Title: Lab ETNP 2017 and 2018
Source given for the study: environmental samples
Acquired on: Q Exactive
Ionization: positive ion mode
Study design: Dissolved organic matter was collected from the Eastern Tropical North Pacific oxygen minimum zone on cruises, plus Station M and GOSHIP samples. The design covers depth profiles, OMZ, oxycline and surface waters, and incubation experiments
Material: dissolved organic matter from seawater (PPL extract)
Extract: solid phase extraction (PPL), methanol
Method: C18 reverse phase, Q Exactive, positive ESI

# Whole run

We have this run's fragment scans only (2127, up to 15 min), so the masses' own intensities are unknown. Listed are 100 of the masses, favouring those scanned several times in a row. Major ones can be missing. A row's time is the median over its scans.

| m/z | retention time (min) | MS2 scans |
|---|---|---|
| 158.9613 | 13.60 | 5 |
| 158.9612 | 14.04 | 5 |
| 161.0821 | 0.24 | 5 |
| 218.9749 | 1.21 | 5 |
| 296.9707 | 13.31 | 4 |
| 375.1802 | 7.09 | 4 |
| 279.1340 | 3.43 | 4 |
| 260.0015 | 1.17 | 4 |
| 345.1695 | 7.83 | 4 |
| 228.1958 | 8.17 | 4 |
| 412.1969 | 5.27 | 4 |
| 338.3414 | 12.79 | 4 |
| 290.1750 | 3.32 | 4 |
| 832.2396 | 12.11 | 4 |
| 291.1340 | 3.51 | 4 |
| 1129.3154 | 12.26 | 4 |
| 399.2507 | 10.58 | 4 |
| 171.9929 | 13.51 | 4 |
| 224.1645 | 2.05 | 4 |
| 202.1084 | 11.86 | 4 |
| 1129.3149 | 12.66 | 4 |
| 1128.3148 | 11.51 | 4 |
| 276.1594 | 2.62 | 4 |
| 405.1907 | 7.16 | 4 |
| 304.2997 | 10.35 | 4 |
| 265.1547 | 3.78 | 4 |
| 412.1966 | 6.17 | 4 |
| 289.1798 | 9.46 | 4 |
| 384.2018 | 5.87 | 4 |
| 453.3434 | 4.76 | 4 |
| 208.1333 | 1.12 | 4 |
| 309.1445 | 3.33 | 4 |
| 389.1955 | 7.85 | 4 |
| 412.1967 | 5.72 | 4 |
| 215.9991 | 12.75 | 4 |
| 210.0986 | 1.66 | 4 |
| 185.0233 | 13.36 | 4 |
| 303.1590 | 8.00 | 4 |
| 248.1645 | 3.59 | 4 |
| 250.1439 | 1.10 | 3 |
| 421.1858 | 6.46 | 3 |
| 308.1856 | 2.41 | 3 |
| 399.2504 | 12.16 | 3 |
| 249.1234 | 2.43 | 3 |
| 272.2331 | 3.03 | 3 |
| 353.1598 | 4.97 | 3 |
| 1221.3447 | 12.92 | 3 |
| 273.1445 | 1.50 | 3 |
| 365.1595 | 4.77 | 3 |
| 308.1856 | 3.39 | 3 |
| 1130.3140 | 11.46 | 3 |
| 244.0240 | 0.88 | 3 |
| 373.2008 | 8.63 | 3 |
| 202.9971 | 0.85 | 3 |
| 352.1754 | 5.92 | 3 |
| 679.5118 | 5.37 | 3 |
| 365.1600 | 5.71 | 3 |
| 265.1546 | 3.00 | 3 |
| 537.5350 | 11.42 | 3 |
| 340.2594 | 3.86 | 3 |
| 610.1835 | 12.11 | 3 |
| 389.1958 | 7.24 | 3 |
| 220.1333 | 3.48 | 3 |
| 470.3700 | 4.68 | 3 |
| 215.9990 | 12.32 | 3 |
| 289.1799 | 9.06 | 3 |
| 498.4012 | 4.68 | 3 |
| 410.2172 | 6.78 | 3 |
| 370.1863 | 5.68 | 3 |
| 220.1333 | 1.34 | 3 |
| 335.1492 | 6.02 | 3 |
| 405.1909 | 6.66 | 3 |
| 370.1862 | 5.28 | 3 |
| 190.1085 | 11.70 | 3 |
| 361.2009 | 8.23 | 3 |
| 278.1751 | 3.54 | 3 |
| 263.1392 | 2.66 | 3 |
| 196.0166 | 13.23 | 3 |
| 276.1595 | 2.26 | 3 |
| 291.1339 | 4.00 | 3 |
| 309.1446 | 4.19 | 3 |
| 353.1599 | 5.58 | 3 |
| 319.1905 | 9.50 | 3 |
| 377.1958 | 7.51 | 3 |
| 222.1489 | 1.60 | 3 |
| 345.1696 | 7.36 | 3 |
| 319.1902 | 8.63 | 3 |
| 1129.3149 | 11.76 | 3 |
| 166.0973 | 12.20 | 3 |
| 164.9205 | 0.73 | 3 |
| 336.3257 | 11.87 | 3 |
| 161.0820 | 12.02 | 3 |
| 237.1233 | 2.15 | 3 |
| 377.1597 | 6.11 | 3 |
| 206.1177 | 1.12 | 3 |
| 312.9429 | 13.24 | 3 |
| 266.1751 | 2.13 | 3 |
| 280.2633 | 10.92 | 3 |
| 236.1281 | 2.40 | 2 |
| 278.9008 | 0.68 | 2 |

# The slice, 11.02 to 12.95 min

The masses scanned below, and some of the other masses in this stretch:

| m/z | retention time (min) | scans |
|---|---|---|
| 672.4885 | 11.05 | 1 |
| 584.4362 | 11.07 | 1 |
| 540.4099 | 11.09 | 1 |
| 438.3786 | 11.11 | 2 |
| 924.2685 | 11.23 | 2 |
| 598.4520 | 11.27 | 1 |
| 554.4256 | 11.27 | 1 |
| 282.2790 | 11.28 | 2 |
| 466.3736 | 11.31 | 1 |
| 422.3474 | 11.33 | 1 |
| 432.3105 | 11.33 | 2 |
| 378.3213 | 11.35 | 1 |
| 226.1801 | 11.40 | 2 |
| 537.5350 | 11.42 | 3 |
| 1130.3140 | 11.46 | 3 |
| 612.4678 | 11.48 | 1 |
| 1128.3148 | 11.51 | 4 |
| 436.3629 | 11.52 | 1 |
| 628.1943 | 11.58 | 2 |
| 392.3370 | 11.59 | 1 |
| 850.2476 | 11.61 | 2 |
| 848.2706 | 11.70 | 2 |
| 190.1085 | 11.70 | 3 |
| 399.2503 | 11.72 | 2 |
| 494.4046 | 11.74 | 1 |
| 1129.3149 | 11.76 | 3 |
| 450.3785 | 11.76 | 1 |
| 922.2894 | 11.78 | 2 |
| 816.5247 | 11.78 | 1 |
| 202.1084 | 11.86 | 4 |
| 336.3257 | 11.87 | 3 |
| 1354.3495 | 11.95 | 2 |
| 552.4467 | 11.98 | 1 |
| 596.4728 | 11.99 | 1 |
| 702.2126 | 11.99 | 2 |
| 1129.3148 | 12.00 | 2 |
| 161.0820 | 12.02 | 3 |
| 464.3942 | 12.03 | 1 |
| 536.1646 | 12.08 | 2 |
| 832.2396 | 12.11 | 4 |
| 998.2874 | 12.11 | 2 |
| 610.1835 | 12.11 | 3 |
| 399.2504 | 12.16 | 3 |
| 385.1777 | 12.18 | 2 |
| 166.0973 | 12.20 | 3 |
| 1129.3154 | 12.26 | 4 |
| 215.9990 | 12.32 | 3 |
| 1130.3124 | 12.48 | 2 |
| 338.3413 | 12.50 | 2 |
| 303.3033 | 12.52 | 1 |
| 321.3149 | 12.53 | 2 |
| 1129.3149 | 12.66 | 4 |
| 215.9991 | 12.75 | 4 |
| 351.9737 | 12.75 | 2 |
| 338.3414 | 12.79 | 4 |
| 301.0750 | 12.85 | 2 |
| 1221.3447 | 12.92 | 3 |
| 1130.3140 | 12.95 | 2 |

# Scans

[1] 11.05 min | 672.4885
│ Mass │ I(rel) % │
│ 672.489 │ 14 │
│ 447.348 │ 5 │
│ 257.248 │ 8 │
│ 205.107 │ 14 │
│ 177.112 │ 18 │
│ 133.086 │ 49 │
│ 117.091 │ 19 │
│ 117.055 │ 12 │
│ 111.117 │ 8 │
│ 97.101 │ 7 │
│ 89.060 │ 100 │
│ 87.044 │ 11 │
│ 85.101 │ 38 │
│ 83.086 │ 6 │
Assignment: C33H70NO12+; most likely C33H66O12 as [M+NH4]+. No structure assigned. Estimated probability 0.94.
Candidates for C33H66O12 [M+NH4]+, with the chance of each:
  CCCCCCCCCCCCOCCOCCOCCOCCOCCOCCOCCOCCOCCOCCC(=O)O (15%)
  CCCCCCCCCCCCOCCOCCOCCOCCOCCOCCOCCOCCOCCOCC(=O)OC (9%)
  CCCCCCCCCCCOCCOCCOCCOCCOCCOCCOCCOCCOCCOCCC(=O)OC (in silico) (7%)
  none of these (69%)
Annotated peaks:
  83.086 C6H11+
  85.101 C6H13+
  87.044 C4H7O2+
  89.060 C4H9O2+
  97.101 C7H13+
  111.117 C8H15+
  117.055 C5H9O3+
  117.091 C6H13O2+
  133.086 C6H13O3+
  177.112 C8H17O4+
  205.107 C9H17O5+
  257.248 C16H33O2+
  672.489 C33H70NO12+ (precursor)

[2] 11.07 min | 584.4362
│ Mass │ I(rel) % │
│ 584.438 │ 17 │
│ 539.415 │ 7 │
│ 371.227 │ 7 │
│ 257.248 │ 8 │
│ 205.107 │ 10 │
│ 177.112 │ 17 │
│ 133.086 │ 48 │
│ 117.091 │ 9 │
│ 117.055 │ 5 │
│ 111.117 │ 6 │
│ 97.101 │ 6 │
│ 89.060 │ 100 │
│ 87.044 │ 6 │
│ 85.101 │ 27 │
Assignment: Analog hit: Polidocanol | CCCCCCCCCCCCOCCOCCOCCOCCOCCOCCOCCOCCOCCO | [M+NH4]+ | delta -16.0313 | -CH4. Ion C29H62NO10+, neutral C29H58O10. The scaffold is a hypothesis.
Annotated peaks:
  85.101 C6H13+
  87.044 C4H7O2+
  89.060 C4H9O2+
  97.101 C7H13+
  111.117 C8H15+
  117.055 C5H9O3+
  117.091 C6H13O2+
  133.086 C6H13O3+
  177.112 C8H17O4+
  205.107 C9H17O5+
  257.248 C16H33O2+
  371.227 C16H35O9+
  584.438 C29H62NO10+ (precursor)

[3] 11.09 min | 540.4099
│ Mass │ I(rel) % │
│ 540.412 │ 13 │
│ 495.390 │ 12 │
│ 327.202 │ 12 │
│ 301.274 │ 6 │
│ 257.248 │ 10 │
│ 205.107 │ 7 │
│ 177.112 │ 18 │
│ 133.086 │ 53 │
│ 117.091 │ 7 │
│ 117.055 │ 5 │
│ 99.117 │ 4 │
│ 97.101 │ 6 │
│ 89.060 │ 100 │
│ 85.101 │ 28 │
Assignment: C27H58NO9+; most likely C27H54O9 as [M+NH4]+. No structure assigned. Estimated probability 0.89. Likely class: Carboxylic acids and derivatives. This scan alone may not settle the call.
Annotated peaks:
  85.101 C6H13+
  89.060 C4H9O2+
  97.101 C7H13+
  99.117 C7H15+
  117.055 C5H9O3+
  117.091 C6H13O2+
  133.086 C6H13O3+
  177.112 C8H17O4+
  205.107 C9H17O5+
  257.248 C16H33O2+
  301.274 C18H37O3+
  327.202 C14H31O8+
  495.390 C26H55O8+
  540.412 C27H58NO9+ (precursor)

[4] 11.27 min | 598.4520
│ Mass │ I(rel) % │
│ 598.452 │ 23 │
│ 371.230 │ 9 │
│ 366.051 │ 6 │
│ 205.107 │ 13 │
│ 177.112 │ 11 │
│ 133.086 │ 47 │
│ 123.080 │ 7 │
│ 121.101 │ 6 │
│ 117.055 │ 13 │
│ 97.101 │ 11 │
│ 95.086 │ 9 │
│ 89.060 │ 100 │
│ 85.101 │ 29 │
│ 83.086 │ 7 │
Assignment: C30H64NO10+; most likely C30H60O10 as [M+NH4]+. No structure assigned. Estimated probability 0.92.
Candidates for C30H60O10 [M+NH4]+, with the chance of each:
  CCCCCCCCCCCCCC(=O)OCCOCCOCCOCCOCCOCCOCCOCCO (22%)
  none of these (78%)
Annotated peaks:
  83.086 C6H11+
  85.101 C6H13+
  89.060 C4H9O2+
  95.086 C7H11+
  97.101 C7H13+
  117.055 C5H9O3+
  121.101 C9H13+
  123.080 C8H11O+
  133.086 C6H13O3+
  177.112 C8H17O4+
  205.107 C9H17O5+
  598.452 C30H64NO10+ (precursor)

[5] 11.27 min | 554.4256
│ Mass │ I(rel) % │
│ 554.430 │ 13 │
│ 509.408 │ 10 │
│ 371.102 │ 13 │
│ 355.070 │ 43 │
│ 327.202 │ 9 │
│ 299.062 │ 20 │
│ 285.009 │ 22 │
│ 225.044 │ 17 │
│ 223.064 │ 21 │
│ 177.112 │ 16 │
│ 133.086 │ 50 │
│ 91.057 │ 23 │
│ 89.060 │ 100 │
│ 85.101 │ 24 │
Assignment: Tentatively CCCCCCCCCCCCCC(=O)OCCOCCOCCOCCOCCOCCOCCO or a related isomer (C28H56O9, [M+NH4]+). Estimated probability 0.70. Likely class: Fatty Acyls. This scan alone may not settle the call.
Annotated peaks:
  85.101 C6H13+
  89.060 C4H9O2+
  133.086 C6H13O3+
  177.112 C8H17O4+
  327.202 C14H31O8+
  554.430 C28H60NO9+ (precursor)

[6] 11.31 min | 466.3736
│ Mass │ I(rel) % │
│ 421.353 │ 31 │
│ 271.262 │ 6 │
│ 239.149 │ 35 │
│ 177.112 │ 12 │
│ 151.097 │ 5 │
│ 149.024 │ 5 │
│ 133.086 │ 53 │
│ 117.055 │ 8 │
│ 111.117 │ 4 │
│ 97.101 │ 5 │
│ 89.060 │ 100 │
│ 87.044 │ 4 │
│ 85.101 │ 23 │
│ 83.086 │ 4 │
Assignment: C24H52NO7+; most likely C24H48O7 as [M+NH4]+. No structure assigned. Estimated probability 0.93. Likely class: Carboxylic acids and derivatives.
Annotated peaks:
  85.101 C6H13+
  97.101 C7H13+
  117.055 C5H9O3+
  151.097 C6H15O4+
  239.149 C10H23O6+
  421.353 C23H49O6+

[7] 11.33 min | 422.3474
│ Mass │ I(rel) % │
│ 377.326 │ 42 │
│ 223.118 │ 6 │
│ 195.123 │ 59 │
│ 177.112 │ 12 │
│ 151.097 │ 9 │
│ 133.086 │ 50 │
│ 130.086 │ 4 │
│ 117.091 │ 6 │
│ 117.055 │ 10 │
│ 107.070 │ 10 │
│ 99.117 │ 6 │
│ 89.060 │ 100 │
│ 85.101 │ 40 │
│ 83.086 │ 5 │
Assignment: C22H48NO6+; most likely C22H44O6 as [M+NH4]+. No structure assigned. Estimated probability 0.92. Likely class: Carboxylic acids and derivatives.
Candidates for C22H44O6 [M+NH4]+, with the chance of each:
  CCCCCCCCCCCCCOCCOCCOCCOCCOC=O (in silico) (12%)
  none of these (88%)
Annotated peaks:
  83.086 C6H11+
  85.101 C6H13+
  99.117 C7H15+
  107.070 C4H11O3+
  117.055 C5H9O3+
  117.091 C6H13O2+
  151.097 C6H15O4+
  195.123 C8H19O5+
  223.118 C9H19O6+
  377.326 C21H45O5+

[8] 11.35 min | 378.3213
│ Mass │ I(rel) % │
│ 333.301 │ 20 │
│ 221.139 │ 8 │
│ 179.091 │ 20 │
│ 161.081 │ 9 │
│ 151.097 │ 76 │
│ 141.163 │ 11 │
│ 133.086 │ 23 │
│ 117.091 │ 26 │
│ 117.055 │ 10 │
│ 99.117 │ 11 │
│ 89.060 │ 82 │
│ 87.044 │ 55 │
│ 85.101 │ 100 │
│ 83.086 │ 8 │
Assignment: C20H44NO5+; most likely C20H40O5 as [M+NH4]+. No structure assigned. Estimated probability 0.91.
Annotated peaks:
  83.086 C6H11+
  85.101 C6H13+
  87.044 C4H7O2+
  99.117 C7H15+
  117.055 C5H9O3+
  117.091 C6H13O2+
  141.163 C10H21+
  151.097 C6H15O4+
  161.081 C7H13O4+
  179.091 C7H15O5+
  333.301 C19H41O4+

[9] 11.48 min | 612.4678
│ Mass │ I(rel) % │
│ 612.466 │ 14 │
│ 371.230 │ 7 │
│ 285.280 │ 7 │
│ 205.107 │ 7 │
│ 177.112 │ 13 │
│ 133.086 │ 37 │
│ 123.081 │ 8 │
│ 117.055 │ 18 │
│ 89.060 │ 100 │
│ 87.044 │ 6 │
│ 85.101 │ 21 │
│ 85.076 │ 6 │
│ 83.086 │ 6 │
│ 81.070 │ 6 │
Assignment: C31H66NO10+; most likely C31H62O10 as [M+NH4]+. No structure assigned. Estimated probability 0.93.
Candidates for C31H62O10 [M+NH4]+, with the chance of each:
  CCCCCCCCCCCCCOCCOCCOCCOCCOCCOCCOCCOCCC(=O)OC (10%)
  CCCCCCCCCCCCCCCOCCOCCOCCOCCOCCOCCOCCOCC(=O)O (5%)
  none of these (85%)
Annotated peaks:
  81.070 C6H9+
  83.086 C6H11+
  85.101 C6H13+
  87.044 C4H7O2+
  89.060 C4H9O2+
  117.055 C5H9O3+
  123.081 C8H11O+
  133.086 C6H13O3+
  177.112 C8H17O4+
  205.107 C9H17O5+
  612.466 C31H66NO10+ (precursor)

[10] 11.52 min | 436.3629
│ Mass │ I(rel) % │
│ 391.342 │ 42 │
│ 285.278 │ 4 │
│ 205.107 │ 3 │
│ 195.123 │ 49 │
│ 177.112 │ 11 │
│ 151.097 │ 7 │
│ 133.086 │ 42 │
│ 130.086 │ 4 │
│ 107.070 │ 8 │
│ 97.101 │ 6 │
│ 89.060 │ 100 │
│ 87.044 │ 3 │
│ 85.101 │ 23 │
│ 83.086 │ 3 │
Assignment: C23H50NO6+; most likely C23H46O6 as [M+NH4]+. No structure assigned. Estimated probability 0.80.
Candidates for C23H46O6 [M+NH4]+, with the chance of each:
  CCCCCCCCCCCCCCOCCOCCOCCOCCOC=O (in silico) (14%)
  none of these (86%)
Annotated peaks:
  85.101 C6H13+
  97.101 C7H13+
  107.070 C4H11O3+
  151.097 C6H15O4+
  195.123 C8H19O5+
  391.342 C22H47O5+

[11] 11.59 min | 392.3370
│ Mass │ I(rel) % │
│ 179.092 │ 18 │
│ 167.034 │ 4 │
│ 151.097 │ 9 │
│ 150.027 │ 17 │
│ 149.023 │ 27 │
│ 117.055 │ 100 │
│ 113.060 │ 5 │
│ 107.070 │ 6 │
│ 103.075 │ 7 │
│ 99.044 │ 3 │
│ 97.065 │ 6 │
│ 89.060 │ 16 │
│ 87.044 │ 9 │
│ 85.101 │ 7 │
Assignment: C21H46NO5+; most likely C21H42O5 as [M+NH4]+. No structure assigned. Estimated probability 0.83.
Candidates for C21H42O5 [M+NH4]+, with the chance of each:
  CCCCCCCCCCCCCCOCCOCCOCC(=O)OC (in silico) (17%)
  none of these (83%)
Annotated peaks:
  85.101 C6H13+
  87.044 C4H7O2+
  97.065 C6H9O+
  103.075 C5H11O2+
  107.070 C4H11O3+
  113.060 C6H9O2+
  117.055 C5H9O3+
  151.097 C6H15O4+
  179.092 C7H15O5+

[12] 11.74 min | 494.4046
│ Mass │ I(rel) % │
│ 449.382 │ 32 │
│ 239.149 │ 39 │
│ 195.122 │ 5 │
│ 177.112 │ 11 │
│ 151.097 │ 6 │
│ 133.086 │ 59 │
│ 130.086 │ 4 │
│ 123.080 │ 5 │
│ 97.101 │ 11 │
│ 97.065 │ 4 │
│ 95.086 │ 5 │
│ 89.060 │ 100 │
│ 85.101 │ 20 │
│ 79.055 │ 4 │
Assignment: C26H56NO7+; most likely C26H52O7 as [M+NH4]+. No structure assigned. Estimated probability 0.92.
Annotated peaks:
  85.101 C6H13+
  95.086 C7H11+
  97.065 C6H9O+
  97.101 C7H13+
  123.080 C8H11O+
  151.097 C6H15O4+
  239.149 C10H23O6+
  449.382 C25H53O6+

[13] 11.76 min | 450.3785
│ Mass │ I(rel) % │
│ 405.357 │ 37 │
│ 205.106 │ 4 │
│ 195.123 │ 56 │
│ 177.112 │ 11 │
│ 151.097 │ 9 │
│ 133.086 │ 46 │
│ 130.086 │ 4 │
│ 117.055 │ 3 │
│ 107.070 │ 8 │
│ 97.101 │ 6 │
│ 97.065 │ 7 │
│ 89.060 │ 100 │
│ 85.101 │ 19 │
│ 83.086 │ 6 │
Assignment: C24H52NO6+; most likely C24H48O6 as [M+NH4]+. No structure assigned. Estimated probability 0.93.
Annotated peaks:
  83.086 C6H11+
  85.101 C6H13+
  97.065 C6H9O+
  97.101 C7H13+
  107.070 C4H11O3+
  151.097 C6H15O4+
  195.123 C8H19O5+
  205.106 C9H17O5+
  405.357 C23H49O5+

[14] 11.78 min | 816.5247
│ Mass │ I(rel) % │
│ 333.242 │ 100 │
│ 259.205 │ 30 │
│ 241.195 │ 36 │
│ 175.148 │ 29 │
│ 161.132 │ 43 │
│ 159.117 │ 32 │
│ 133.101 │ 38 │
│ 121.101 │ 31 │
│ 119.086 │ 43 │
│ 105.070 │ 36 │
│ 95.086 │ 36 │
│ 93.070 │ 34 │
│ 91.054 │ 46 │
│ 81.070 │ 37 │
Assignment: Fragments with one fitting formula: 161.132 C12H17+, 159.117 C12H15+, 133.101 C10H13+, 121.101 C9H13+, 119.086 C9H11+, 105.070 C8H9+, 95.086 C7H11+, 93.070 C7H9+, 91.054 C7H7+, 81.070 C6H9+. Often a marker: 91.054 (benzyl or tropylium); isomers are possible.

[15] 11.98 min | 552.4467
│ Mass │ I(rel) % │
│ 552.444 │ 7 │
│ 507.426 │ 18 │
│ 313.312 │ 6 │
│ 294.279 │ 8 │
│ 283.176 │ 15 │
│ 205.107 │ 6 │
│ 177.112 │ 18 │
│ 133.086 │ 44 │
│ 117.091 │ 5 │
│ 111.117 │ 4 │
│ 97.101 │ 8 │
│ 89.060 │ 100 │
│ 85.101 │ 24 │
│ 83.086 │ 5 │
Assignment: Ion formula probably C29H62NO8+. Estimated probability 0.66.
Annotated peaks:
  83.086 C6H11+
  85.101 C6H13+
  97.101 C7H13+
  111.117 C8H15+
  117.091 C6H13O2+
  205.107 C9H17O5+
  283.176 C12H27O7+
  294.279 C19H36NO+
  507.426 C28H59O7+
  552.444 C29H62NO8+ (precursor)

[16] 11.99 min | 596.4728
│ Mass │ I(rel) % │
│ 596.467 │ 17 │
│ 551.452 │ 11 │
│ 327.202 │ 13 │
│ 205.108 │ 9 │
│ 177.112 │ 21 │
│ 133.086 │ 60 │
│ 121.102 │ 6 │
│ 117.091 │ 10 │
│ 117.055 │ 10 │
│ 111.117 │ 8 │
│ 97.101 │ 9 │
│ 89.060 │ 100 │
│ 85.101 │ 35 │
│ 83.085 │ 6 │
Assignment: Precursor loses CH3NO to 551.452. Tentative formulas, best first: C31H66NO9+, score 0.73. The first would be C31H62O9 as [M+NH4]+. If C31H66NO9+: peaks explained: 551.452 C30H63O8+, 327.202 C14H31O8+, 205.108 C9H17O5+, 121.102 C9H13+, 117.091 C6H13O2+, 117.055 C5H9O3+, 111.117 C8H15+, 97.101 C7H13+, 85.101 C6H13+, 83.085 C6H11+.

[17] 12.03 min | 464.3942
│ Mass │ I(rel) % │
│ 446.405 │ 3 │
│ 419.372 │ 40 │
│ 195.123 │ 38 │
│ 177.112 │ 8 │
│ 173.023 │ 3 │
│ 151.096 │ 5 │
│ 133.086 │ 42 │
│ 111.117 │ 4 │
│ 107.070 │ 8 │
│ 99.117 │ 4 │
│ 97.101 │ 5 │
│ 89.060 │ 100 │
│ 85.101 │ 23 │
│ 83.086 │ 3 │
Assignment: Composition C25H54NO6+; not identified further. Estimated probability 0.91.
Candidates, with the chance of each:
  OCCOCCOCCOCCOCCOC1CCCCCCCCCCCCCC1 as [M+NH4]+ (in silico) (6%)
  CCCCCCCCCCCCCOCCOCCOCCOCCOCCOCCN as [M+H]+ (4%)
  CCCCCCCCCCCCCC1COCCOCCOCCOCCOCCO1 as [M+NH4]+ (in silico) (3%)
  none of these (87%)
Annotated peaks:
  85.101 C6H13+
  97.101 C7H13+
  99.117 C7H15+
  107.070 C4H11O3+
  151.096 C6H15O4+
  195.123 C8H19O5+
  419.372 C24H51O5+

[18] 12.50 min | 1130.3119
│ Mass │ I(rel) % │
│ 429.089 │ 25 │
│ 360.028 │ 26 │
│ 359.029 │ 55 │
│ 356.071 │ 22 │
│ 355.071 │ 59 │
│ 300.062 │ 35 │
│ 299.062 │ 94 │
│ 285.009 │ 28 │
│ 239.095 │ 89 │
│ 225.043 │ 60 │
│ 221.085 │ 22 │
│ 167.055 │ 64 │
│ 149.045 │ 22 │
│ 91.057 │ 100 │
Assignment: Reads as siloxane background ion. Estimated probability 0.95.

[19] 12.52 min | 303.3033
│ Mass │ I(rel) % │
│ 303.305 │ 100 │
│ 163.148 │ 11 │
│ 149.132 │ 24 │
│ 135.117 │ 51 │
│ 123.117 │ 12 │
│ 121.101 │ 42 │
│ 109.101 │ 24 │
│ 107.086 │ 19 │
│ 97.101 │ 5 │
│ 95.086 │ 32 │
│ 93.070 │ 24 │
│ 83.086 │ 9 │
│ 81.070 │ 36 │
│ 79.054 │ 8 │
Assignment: Composition C22H39+; not identified further. May be an in-source fragment. Estimated probability 0.98.
Annotated peaks:
  79.054 C6H7+
  81.070 C6H9+
  83.086 C6H11+
  93.070 C7H9+
  95.086 C7H11+
  97.101 C7H13+
  107.086 C8H11+
  109.101 C8H13+
  121.101 C9H13+
  123.117 C9H15+
  135.117 C10H15+
  149.132 C11H17+
  163.148 C12H19+
  303.305 C22H39+ (precursor)

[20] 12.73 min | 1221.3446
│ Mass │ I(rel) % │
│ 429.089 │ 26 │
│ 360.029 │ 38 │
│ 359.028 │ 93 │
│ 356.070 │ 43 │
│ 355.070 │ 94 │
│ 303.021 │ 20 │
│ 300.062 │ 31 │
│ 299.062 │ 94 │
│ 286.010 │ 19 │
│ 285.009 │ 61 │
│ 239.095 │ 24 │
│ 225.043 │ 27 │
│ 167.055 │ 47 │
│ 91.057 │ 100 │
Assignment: Reads as siloxane background ion. Estimated probability 0.95.

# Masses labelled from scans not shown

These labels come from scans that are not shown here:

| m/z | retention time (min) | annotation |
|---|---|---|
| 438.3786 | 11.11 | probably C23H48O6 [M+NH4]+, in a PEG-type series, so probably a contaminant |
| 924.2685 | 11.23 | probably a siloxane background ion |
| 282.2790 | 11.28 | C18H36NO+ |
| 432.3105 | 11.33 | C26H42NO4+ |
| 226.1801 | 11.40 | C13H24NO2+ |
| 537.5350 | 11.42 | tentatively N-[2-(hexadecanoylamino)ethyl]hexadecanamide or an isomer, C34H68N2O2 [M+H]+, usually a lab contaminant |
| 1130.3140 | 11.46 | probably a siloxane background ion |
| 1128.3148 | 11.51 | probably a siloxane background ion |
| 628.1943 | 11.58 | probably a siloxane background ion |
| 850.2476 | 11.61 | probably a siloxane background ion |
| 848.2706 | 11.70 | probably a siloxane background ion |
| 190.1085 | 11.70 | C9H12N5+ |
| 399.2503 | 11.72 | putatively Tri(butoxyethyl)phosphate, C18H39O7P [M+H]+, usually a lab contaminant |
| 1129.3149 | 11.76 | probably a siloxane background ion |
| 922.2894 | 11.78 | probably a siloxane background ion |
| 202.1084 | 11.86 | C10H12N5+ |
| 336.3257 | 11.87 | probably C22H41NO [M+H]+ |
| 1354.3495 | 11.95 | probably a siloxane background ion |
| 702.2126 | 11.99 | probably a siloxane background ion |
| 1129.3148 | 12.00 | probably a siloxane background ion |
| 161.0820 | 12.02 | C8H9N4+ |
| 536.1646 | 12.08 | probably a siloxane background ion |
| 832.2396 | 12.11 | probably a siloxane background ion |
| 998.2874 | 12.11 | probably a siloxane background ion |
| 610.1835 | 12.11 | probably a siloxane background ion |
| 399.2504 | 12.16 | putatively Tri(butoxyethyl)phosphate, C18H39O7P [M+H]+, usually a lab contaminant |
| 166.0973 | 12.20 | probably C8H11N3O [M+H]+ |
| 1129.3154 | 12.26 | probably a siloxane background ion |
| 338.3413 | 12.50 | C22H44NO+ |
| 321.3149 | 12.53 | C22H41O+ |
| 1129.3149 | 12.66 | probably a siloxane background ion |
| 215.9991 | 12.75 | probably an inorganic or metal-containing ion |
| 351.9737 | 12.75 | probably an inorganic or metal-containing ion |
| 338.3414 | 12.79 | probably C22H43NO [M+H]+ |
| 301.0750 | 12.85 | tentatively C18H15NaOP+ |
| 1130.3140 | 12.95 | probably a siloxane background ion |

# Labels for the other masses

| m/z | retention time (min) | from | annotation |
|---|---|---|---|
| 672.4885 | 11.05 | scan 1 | probably C33H66O12 [M+NH4]+ |
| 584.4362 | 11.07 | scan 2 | probably C29H58O10 [M+NH4]+, in a PEG-type series, so probably a contaminant |
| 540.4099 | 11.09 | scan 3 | probably C27H54O9 [M+NH4]+, in a PEG-type series, so probably a contaminant |
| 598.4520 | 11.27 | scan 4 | probably C30H60O10 [M+NH4]+ |
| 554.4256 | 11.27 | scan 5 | tentatively CCCCCCCCCCCCCC(=O)OCCOCCOCCOCCOCCOCCOCCO or an isomer, C28H56O9 [M+NH4]+, usually a lab contaminant |
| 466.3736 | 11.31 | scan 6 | probably C24H48O7 [M+NH4]+ |
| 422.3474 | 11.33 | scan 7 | probably C22H44O6 [M+NH4]+ |
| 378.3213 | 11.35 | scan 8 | probably C20H40O5 [M+NH4]+ |
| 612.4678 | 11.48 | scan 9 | probably C31H62O10 [M+NH4]+, in a PEG-type series, so probably a contaminant |
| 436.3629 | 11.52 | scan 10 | probably C23H46O6 [M+NH4]+, in a PEG-type series, so probably a contaminant |
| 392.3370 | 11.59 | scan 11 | probably C21H42O5 [M+NH4]+, in a PEG-type series, so probably a contaminant |
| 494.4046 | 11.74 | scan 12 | probably C26H52O7 [M+NH4]+ |
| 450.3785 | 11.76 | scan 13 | probably C24H48O6 [M+NH4]+ |
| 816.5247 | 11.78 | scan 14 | unknown |
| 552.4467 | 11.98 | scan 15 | tentatively C29H62NO8+ |
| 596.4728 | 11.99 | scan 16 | unknown |
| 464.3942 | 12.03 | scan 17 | C25H54NO6+ |
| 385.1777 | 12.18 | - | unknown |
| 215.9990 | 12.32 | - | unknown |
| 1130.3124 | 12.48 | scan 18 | probably a siloxane background ion |
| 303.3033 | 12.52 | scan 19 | C22H39+ |
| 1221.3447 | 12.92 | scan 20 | probably a siloxane background ion |